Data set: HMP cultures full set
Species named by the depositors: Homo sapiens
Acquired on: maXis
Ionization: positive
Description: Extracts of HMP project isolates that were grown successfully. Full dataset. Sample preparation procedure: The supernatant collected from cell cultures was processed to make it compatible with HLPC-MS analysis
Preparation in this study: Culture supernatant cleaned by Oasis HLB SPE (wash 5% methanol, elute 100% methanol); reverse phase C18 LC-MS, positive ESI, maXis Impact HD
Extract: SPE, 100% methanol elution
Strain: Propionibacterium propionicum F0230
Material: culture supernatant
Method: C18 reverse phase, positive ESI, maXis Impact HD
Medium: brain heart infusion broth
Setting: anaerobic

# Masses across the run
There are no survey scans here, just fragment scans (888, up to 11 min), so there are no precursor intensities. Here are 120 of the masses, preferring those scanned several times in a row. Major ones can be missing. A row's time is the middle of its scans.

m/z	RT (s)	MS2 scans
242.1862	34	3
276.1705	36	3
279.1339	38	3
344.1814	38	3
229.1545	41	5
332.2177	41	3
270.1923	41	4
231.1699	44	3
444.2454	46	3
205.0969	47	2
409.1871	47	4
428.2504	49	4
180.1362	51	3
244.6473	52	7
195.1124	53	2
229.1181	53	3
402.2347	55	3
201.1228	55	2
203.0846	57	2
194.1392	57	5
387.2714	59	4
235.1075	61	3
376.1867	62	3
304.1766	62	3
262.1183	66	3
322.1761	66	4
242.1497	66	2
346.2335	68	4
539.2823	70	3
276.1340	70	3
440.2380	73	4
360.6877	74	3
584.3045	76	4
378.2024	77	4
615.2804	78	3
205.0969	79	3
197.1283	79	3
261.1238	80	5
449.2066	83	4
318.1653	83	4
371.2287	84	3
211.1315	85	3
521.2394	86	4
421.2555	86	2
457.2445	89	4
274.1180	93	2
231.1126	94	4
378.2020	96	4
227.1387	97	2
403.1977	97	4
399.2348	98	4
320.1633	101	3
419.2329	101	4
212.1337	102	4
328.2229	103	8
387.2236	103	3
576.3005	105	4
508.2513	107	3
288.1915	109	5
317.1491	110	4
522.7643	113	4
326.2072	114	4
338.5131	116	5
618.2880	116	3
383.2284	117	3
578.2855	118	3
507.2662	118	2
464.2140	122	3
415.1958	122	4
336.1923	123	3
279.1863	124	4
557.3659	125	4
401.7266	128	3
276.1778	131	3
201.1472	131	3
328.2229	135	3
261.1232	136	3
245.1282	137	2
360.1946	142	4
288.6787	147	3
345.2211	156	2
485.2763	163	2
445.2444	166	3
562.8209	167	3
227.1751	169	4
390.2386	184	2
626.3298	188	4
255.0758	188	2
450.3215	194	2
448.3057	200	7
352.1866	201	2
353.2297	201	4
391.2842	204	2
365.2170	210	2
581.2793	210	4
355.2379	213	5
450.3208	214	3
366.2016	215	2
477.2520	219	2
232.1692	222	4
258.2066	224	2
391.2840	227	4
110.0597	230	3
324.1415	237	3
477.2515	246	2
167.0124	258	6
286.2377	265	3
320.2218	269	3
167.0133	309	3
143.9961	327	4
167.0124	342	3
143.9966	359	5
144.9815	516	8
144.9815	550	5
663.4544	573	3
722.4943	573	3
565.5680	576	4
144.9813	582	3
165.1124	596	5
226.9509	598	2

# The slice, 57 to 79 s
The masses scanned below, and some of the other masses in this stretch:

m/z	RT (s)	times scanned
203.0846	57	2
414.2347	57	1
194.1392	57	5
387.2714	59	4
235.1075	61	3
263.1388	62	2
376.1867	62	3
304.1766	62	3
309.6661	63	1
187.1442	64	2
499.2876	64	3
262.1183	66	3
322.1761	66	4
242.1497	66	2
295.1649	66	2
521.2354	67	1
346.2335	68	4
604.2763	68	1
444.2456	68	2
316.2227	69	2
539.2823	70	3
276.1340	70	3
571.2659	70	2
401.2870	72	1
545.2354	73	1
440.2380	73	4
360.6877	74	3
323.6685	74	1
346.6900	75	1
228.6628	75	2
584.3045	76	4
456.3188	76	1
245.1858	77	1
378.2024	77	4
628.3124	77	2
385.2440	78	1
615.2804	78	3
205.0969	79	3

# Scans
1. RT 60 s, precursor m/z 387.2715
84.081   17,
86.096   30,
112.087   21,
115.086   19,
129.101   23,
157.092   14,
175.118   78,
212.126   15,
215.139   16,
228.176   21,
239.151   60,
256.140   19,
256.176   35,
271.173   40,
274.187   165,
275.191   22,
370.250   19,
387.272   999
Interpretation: Best ion formula, uncertain: C17H35N6O4+. Confidence 0.83.
Candidates for C17H34N6O4 [M+H]+, with the chance of each:
  isoleucylvalylarginine, CCC(C)C(N)C(=O)NC(C(=O)NC(CCCN=C(N)N)C(=O)O)C(C)C, p=19%
  Arg-Val-Ile, CCC(C)C(NC(=O)C(NC(=O)C(N)CCCN=C(N)N)C(C)C)C(=O)O, p=9%
  leucylvalylarginine, CC(C)CC(N)C(=O)NC(C(=O)NC(CCCNC(=N)N)C(=O)O)C(C)C, p=5%
  Ile-Arg-Val, CCC(C)C(N)C(=O)NC(CCCN=C(N)N)C(=O)NC(C(=O)O)C(C)C, p=5%
  Val-Arg-Ile, CCC(C)C(NC(=O)C(CCCN=C(N)N)NC(=O)C(N)C(C)C)C(=O)O, p=4%
  none of these, p=58%
Annotated peaks:
  84.081 C5H10N+
  86.096 C5H12N+
  112.087 C5H10N3+
  115.086 C5H11N2O+
  175.118 C6H15N4O2+
  215.139 C10H19N2O3+
  239.151 C13H21NO3+•
  256.140 C10H18N5O3+
  256.176 C11H22N5O2+
  274.187 C11H24N5O3+
  387.272 precursor

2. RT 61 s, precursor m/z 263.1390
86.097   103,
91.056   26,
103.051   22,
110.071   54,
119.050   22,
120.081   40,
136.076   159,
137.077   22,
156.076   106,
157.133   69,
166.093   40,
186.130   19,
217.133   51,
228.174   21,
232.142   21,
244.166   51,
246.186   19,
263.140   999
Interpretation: Best ion formula, uncertain: C14H19N2O3+. A better scan would help confirm this.

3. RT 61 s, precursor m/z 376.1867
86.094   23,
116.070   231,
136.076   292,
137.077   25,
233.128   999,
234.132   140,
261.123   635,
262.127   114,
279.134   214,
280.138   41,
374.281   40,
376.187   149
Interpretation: Likely Pro-Tyr-Pro, O=C(NC(Cc1ccc(O)cc1)C(=O)N1CCCC1C(=O)O)C1CCCN1 or a close isomer (C19H25N3O5, [M+H]+). Confidence 0.74.
Annotated peaks:
  116.070 C5H10NO2+
  136.076 C8H10NO+
  233.128 C13H17N2O2+
  261.123 C14H17N2O3+
  376.187 precursor

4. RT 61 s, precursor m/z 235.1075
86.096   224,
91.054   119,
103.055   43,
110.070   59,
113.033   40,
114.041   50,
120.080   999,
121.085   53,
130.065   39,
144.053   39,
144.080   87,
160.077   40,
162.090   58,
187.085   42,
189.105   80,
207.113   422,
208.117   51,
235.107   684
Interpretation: Likely CYCLO(-PHE-SER), O=C1NC(Cc2ccccc2)C(=O)NC1CO or a close isomer (C12H14N2O3, [M+H]+). Confidence 0.72. Likely class: Carboxylic acids and derivatives.
Annotated peaks:
  91.054 C7H7+
  144.080 C10H10N+
  187.085 C11H11N2O+
  207.113 C11H15N2O2+
  235.107 precursor

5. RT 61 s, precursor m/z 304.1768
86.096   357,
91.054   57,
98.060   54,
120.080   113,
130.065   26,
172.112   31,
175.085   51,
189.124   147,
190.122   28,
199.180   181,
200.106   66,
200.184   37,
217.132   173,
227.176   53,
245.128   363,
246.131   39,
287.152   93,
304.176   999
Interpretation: [M+H]+ of C15H21N5O2; a weak lead is N=C(N)NCCCC1NC(=O)C(Cc2ccccc2)NC1=O or something close to it. Confidence 0.51.
Candidates for C15H21N5O2 [M+H]+, with the chance of each:
  N=C(N)NCCCC1NC(=O)C(Cc2ccccc2)NC1=O, p=41%
  none of these, p=59%
Annotated peaks:
  86.096 C5H12N+
  91.054 C7H7+
  98.060 C5H8NO+
  130.065 C9H8N+
  172.112 C12H14N+
  175.085 C8H9N5+•
  190.122 C12H16NO+
  200.106 C13H14NO+
  217.132 C13H17N2O+
  245.128 C14H17N2O2+
  304.176 precursor

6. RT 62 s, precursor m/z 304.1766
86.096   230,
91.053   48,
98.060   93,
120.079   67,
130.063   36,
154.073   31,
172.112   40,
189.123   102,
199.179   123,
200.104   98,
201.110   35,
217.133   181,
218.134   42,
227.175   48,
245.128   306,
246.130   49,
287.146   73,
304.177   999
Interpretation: [M+H]+ of C15H21N5O2; a weak lead is N=C(N)NCCCC1NC(=O)C(Cc2ccccc2)NC1=O or something close to it. Confidence 0.50.
Candidates for C15H21N5O2 [M+H]+, with the chance of each:
  N=C(N)NCCCC1NC(=O)C(Cc2ccccc2)NC1=O, p=41%
  none of these, p=59%
Annotated peaks:
  86.096 C5H12N+
  91.053 C7H7+
  98.060 C5H8NO+
  154.073 C7H10N2O2+•
  172.112 C12H14N+
  200.104 C11H12N4+•
  217.133 C13H17N2O+
  245.128 C14H17N2O2+
  304.177 precursor

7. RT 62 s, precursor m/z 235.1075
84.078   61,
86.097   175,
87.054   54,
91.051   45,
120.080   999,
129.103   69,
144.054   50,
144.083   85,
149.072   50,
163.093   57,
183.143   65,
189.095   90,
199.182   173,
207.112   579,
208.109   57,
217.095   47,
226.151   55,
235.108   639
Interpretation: Ion C12H15N2O3+, likely [M+H]+ of C12H14N2O3; structure open. Confidence 0.81. Likely class: Carboxylic acids and derivatives.
Candidates, with the chance of each:
  Ser-phe, NC(CO)C(=O)NC(Cc1ccccc1)C(=O)O as [M+H-H2O]+, p=10%
  CYCLO(-PHE-SER), O=C1NC(Cc2ccccc2)C(=O)NC1CO as [M+H]+, p=5%
  none of these, p=85%
Annotated peaks:
  87.054 C3H7N2O+
  207.112 C11H15N2O2+
  235.108 precursor

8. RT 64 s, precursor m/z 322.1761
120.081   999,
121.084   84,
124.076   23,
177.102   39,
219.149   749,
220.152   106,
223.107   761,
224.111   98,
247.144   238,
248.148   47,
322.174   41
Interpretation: Likely Val-Phe-Gly, CC(C)C(N)C(=O)NC(Cc1ccccc1)C(=O)NCC(=O)O or a close isomer (C16H23N3O4, [M+H]+). Confidence 0.79. Likely class: Polypeptides.
Annotated peaks:
  219.149 C13H19N2O+
  223.107 C11H15N2O3+
  247.144 C14H19N2O2+
  322.174 precursor

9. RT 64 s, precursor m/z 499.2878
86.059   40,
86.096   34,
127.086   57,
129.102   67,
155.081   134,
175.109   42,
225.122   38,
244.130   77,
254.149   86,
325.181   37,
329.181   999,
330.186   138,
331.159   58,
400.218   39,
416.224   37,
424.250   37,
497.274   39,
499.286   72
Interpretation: Best ion formula, uncertain: C22H39N6O7+. Confidence 0.67.
Annotated peaks:
  127.086 C6H11N2O+
  129.102 C6H13N2O+
  155.081 C7H11N2O2+
  254.149 C12H20N3O3+
  329.181 C14H25N4O5+
  331.159 C13H23N4O6+
  499.286 precursor

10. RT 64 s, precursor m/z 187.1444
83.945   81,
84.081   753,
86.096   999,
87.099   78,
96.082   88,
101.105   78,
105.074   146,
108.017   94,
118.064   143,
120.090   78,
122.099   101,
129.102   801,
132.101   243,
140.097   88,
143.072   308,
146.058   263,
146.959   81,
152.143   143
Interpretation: Ion C9H19N2O2+, likely [M+H]+ of C9H18N2O2; structure open. A better scan would help confirm this. Confidence 0.76.
Annotated peaks:
  84.081 C5H10N+
  86.096 C5H12N+
  129.102 C6H13N2O+
  132.101 C6H14NO2+

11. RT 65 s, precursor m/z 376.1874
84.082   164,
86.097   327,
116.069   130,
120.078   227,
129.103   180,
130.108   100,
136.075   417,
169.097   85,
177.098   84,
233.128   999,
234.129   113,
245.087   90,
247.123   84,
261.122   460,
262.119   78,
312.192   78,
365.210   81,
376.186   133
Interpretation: Ion C19H26N3O5+, likely [M+H]+ of C19H25N3O5; structure open. A better scan would help confirm this. Confidence 0.89.
Candidates for C19H25N3O5 [M+H]+, with the chance of each:
  Pro-Tyr-Pro, O=C(NC(Cc1ccc(O)cc1)C(=O)N1CCCC1C(=O)O)C1CCCN1, p=14%
  none of these, p=86%
Annotated peaks:
  86.097 C5H12N+
  129.103 C6H13N2O+
  136.075 C8H10NO+
  169.097 C8H13N2O2+
  233.128 C13H17N2O2+
  247.123 C17H15N2+
  261.122 C14H17N2O3+
  376.186 precursor

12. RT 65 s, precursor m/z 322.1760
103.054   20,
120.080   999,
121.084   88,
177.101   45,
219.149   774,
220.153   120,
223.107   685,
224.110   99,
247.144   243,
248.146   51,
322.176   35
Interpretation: Likely Val-Phe-Gly, CC(C)C(N)C(=O)NC(Cc1ccccc1)C(=O)NCC(=O)O or a close isomer (C16H23N3O4, [M+H]+). Confidence 0.79. Likely class: Polypeptides.
Annotated peaks:
  177.101 C10H13N2O+
  219.149 C13H19N2O+
  223.107 C11H15N2O3+
  247.144 C14H19N2O2+
  322.176 precursor

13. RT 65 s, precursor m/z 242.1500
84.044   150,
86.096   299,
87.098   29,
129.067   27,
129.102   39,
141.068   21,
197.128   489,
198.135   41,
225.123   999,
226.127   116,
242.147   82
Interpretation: [M+H]+ of C11H19N3O3; a weak lead is CC(C)CC1NC(=O)C(CCC(N)=O)NC1=O or something close to it. Confidence 0.62.
Annotated peaks:
  84.044 C4H6NO+
  86.096 C5H12N+
  197.128 C10H17N2O2+
  225.123 C11H17N2O3+
  242.147 precursor

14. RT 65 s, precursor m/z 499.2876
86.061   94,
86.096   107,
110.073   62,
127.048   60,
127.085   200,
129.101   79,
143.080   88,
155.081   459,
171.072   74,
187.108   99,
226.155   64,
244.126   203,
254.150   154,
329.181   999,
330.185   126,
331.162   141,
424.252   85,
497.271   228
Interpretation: Best ion formula, uncertain: C22H39N6O7+. Confidence 0.67.
Annotated peaks:
  86.096 C5H12N+
  127.085 C6H11N2O+
  155.081 C7H11N2O2+
  187.108 C8H15N2O3+
  226.155 C11H20N3O2+
  254.150 C12H20N3O3+
  329.181 C14H25N4O5+
  331.162 C15H25NO7+•

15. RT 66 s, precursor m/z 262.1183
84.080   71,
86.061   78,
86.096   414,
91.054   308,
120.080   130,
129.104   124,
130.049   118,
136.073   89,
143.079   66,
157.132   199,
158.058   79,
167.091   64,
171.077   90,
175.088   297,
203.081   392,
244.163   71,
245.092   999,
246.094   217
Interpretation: Ion C13H16N3O3+, likely [M+H]+ of C13H15N3O3; structure open. Confidence 0.80.
Candidates for C13H15N3O3 [M+H]+, with the chance of each:
  2-[(2S,5S)-5-benzyl-3,6-dioxopiperazin-2-yl]acetamide, NC(=O)CC1NC(=O)C(Cc2ccccc2)NC1=O (in silico), p=21%
  none of these, p=79%
Annotated peaks:
  84.080 C5H10N+
  86.061 C4H8NO+
  86.096 C5H12N+
  91.054 C7H7+
  130.049 C5H8NO3+
  171.077 C7H11N2O3+
  203.081 C11H11N2O2+
  245.092 C13H13N2O3+

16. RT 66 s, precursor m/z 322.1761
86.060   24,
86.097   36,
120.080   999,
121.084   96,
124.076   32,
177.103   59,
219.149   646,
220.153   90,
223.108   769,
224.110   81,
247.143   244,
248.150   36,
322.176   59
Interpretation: Likely Val-Phe-Gly, CC(C)C(N)C(=O)NC(Cc1ccccc1)C(=O)NCC(=O)O or a close isomer (C16H23N3O4, [M+H]+). Confidence 0.79. Likely class: Polypeptides.
Annotated peaks:
  219.149 C13H19N2O+
  223.108 C11H15N2O3+
  247.143 C14H19N2O2+
  322.176 precursor

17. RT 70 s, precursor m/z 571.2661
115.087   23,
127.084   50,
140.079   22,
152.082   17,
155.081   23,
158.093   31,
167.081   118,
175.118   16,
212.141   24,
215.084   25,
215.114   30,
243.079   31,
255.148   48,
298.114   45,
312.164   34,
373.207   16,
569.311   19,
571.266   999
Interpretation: Small ions: 167.081 C8H11N2O2+, 155.081 C7H11N2O2+, 115.087 C5H11N2O+. No confident formula. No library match.

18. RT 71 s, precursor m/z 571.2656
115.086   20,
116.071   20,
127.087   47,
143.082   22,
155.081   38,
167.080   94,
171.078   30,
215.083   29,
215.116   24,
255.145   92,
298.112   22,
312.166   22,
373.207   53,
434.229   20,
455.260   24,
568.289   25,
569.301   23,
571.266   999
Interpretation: Small ions: 155.081 C7H11N2O2+, 116.071 C5H10NO2+, 115.086 C5H11N2O+. No confident formula. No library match.

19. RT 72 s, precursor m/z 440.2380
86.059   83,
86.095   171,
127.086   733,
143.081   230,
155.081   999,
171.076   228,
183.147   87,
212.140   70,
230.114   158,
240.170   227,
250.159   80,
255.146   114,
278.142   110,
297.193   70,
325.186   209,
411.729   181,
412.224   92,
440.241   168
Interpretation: Best ion formula, uncertain: C25H34N3O2S+. A better scan would help confirm this. Confidence 0.66.
Annotated peaks:
  86.059 C4H8NO+
  86.095 C5H12N+
  127.086 C6H11N2O+
  143.081 C6H11N2O2+
  155.081 C7H11N2O2+
  240.170 C12H22N3O2+
  250.159 C18H20N+
  325.186 C21H27NS+•

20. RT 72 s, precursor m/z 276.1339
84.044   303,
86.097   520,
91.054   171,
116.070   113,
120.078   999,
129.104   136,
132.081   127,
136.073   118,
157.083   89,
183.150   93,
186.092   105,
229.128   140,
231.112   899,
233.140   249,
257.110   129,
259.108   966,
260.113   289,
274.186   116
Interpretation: Ion C14H18N3O3+, likely [M+H]+ of C14H17N3O3; structure open. A better scan would help confirm this. Confidence 0.87.
Annotated peaks:
  84.044 C4H6NO+
  86.097 C5H12N+
  91.054 C7H7+
  116.070 C5H10NO2+
  132.081 C9H10N+
  231.112 C13H15N2O2+
  259.108 C14H15N2O3+

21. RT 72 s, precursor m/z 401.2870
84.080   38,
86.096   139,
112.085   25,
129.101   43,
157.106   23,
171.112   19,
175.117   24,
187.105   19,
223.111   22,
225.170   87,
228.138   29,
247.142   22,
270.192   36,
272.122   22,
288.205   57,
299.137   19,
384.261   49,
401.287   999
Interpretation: Best ion formula, uncertain: C18H37N6O4+. Confidence 0.61.
Candidates for C18H36N6O4 [M+H]+, with the chance of each:
  Ile-Arg-Ile, CCC(C)C(N)C(=O)NC(CCCN=C(N)N)C(=O)NC(C(=O)O)C(C)CC, p=21%
  Leu-Arg-Ile, CCC(C)C(NC(=O)C(CCCN=C(N)N)NC(=O)C(N)CC(C)C)C(=O)O, p=8%
  Ile-Arg-Leu, CCC(C)C(N)C(=O)NC(CCCN=C(N)N)C(=O)NC(CC(C)C)C(=O)O, p=7%
  Leu-Arg-Leu, CC(C)CC(N)C(=O)NC(CCCN=C(N)N)C(=O)NC(CC(C)C)C(=O)O, p=5%
  none of these, p=59%
Annotated peaks:
  84.080 C5H10N+
  86.096 C5H12N+
  129.101 C6H13N2O+
  171.112 C8H15N2O2+
  175.117 C6H15N4O2+
  225.170 C11H21N4O+
  228.138 C15H18NO+
  270.192 C12H24N5O2+
  384.261 C18H34N5O4+
  401.287 precursor

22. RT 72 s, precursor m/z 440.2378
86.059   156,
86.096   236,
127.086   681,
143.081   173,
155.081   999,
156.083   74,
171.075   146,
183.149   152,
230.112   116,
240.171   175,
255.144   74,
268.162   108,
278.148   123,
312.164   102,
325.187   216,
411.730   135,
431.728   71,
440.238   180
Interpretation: Best ion formula, uncertain: C25H34N3O2S+. A better scan would help confirm this. Confidence 0.70.
Annotated peaks:
  86.059 C4H8NO+
  86.096 C5H12N+
  127.086 C6H11N2O+
  143.081 C6H11N2O2+
  155.081 C7H11N2O2+
  183.149 C10H19N2O+
  230.112 C15H18S+•
  240.171 C12H22N3O2+
  312.164 C19H24N2S+•
  440.238 precursor

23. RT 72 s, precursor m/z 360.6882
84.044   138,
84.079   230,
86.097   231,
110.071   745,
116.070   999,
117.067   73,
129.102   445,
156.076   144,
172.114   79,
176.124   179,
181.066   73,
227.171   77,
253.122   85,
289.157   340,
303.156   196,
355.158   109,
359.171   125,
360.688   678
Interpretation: Small ions: 156.076 C6H10N3O2+, 129.102 C6H13N2O+, 116.070 C5H10NO2+, 110.071 C5H8N3+, 84.044 C4H6NO+. No confident formula. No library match.

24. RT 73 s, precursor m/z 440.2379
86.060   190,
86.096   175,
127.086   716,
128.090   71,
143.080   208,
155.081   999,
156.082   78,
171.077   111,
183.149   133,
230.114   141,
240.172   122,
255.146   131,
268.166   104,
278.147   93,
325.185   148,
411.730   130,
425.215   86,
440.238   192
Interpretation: Best ion formula, uncertain: C25H34N3O2S+. A better scan would help confirm this. Confidence 0.69.
Annotated peaks:
  86.060 C4H8NO+
  86.096 C5H12N+
  127.086 C6H11N2O+
  143.080 C6H11N2O2+
  155.081 C7H11N2O2+
  183.149 C10H19N2O+
  325.185 C21H27NS+•
  440.238 precursor

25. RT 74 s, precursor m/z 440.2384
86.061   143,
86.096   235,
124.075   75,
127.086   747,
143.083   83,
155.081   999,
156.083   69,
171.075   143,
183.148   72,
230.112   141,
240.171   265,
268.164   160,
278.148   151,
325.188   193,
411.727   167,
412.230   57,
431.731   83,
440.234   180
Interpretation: Best ion formula, uncertain: C25H34N3O2S+. A better scan would help confirm this. Confidence 0.67.
Annotated peaks:
  86.061 C4H8NO+
  86.096 C5H12N+
  124.075 C7H10NO+
  127.086 C6H11N2O+
  155.081 C7H11N2O2+
  183.148 C10H19N2O+
  230.112 C15H18S+•
  240.171 C12H22N3O2+
  440.234 precursor

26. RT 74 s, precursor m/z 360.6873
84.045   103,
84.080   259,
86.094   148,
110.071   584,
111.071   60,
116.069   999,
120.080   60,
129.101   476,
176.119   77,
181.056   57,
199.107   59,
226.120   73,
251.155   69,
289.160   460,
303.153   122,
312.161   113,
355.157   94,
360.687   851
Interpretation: Small ions: 110.071 C5H8N3+, 84.045 C4H6NO+. No confident formula. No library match.

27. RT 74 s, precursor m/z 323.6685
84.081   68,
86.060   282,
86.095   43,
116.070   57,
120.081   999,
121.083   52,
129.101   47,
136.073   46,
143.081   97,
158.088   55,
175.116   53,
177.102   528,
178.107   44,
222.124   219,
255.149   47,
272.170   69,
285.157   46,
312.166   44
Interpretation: Small ions: 116.070 C5H10NO2+, 86.060 C4H8NO+, 84.081 C5H10N+. No confident formula. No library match.

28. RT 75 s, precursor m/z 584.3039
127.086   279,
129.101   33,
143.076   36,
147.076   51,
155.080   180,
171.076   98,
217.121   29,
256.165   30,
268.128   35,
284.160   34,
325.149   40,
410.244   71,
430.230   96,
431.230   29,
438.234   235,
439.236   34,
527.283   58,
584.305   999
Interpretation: Ion C25H42N7O9+, likely [M+H]+ of C25H41N7O9; structure open. Confidence 0.79.
Annotated peaks:
  127.086 C6H11N2O+
  129.101 C6H13N2O+
  147.076 C5H11N2O3+
  155.080 C7H11N2O2+
  171.076 C7H11N2O3+
  217.121 C14H17O2+
  256.165 C12H22N3O3+
  268.128 C12H18N3O4+
  438.234 C20H32N5O6+

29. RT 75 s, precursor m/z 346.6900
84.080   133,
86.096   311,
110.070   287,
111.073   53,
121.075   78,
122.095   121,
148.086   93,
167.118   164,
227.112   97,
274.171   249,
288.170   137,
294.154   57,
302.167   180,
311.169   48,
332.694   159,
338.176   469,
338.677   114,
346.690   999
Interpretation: Small ions: 121.075 C7H9N2+, 110.070 C5H8N3+, 86.096 C5H12N+, 84.080 C5H10N+. No confident formula. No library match.

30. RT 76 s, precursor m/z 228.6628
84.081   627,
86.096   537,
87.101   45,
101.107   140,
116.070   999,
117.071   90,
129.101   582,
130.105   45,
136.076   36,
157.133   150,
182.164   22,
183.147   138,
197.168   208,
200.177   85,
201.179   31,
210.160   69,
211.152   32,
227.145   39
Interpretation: No confident formula. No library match.

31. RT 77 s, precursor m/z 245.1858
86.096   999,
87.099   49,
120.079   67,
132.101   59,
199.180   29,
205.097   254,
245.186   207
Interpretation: Ion C12H25N2O3+, likely [M+H]+ of C12H24N2O3; structure open. Confidence 0.84. Likely class: Carboxylic acids and derivatives. A better scan would help confirm this.
Candidates for C12H24N2O3 [M+H]+, with the chance of each:
  Leucylleucine, CC(C)CC(N)C(=O)NC(CC(C)C)C(=O)O, p=9%
  H-Leu-Ile-OH, CCC(C)C(NC(=O)C(N)CC(C)C)C(=O)O, p=3%
  none of these, p=88%
Annotated peaks:
  86.096 C5H12N+
  132.101 C6H14NO2+
  245.186 precursor

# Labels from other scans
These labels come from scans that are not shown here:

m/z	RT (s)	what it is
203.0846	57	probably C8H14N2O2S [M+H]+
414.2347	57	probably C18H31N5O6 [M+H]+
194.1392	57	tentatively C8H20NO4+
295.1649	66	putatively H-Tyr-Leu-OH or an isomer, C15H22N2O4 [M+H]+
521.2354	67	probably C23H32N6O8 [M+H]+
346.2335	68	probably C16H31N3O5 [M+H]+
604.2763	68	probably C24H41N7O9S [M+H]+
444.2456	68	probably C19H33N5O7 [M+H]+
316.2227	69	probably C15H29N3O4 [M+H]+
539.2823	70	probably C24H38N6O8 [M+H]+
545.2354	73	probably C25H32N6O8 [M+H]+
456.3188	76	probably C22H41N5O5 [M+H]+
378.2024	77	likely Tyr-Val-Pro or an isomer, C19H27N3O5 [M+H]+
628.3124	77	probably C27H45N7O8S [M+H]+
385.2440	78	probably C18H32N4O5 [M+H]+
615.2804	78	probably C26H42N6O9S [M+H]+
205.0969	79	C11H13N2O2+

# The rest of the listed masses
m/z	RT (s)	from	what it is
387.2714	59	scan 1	tentatively C17H35N6O4+
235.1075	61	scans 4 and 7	likely CYCLO(-PHE-SER) or an isomer, C12H14N2O3 [M+H]+
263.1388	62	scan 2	tentatively C14H19N2O3+
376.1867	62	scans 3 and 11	likely Pro-Tyr-Pro or an isomer, C19H25N3O5 [M+H]+
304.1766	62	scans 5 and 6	tentatively N=C(N)NCCCC1NC(=O)C(Cc2ccccc2)NC1=O or an isomer, C15H21N5O2 [M+H]+
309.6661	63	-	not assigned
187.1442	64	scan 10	probably C9H18N2O2 [M+H]+
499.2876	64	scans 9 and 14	tentatively C22H39N6O7+
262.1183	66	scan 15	probably C13H15N3O3 [M+H]+
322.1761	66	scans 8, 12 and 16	likely Val-Phe-Gly or an isomer, C16H23N3O4 [M+H]+
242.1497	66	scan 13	tentatively CC(C)CC1NC(=O)C(CCC(N)=O)NC1=O or an isomer, C11H19N3O3 [M+H]+
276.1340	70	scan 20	probably C14H17N3O3 [M+H]+
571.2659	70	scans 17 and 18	not assigned
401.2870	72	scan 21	tentatively C18H37N6O4+
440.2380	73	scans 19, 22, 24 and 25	tentatively C25H34N3O2S+
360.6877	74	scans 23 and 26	not assigned
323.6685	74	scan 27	not assigned
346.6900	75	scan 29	not assigned
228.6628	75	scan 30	not assigned
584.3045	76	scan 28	probably C25H41N7O9 [M+H]+
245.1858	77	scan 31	probably C12H24N2O3 [M+H]+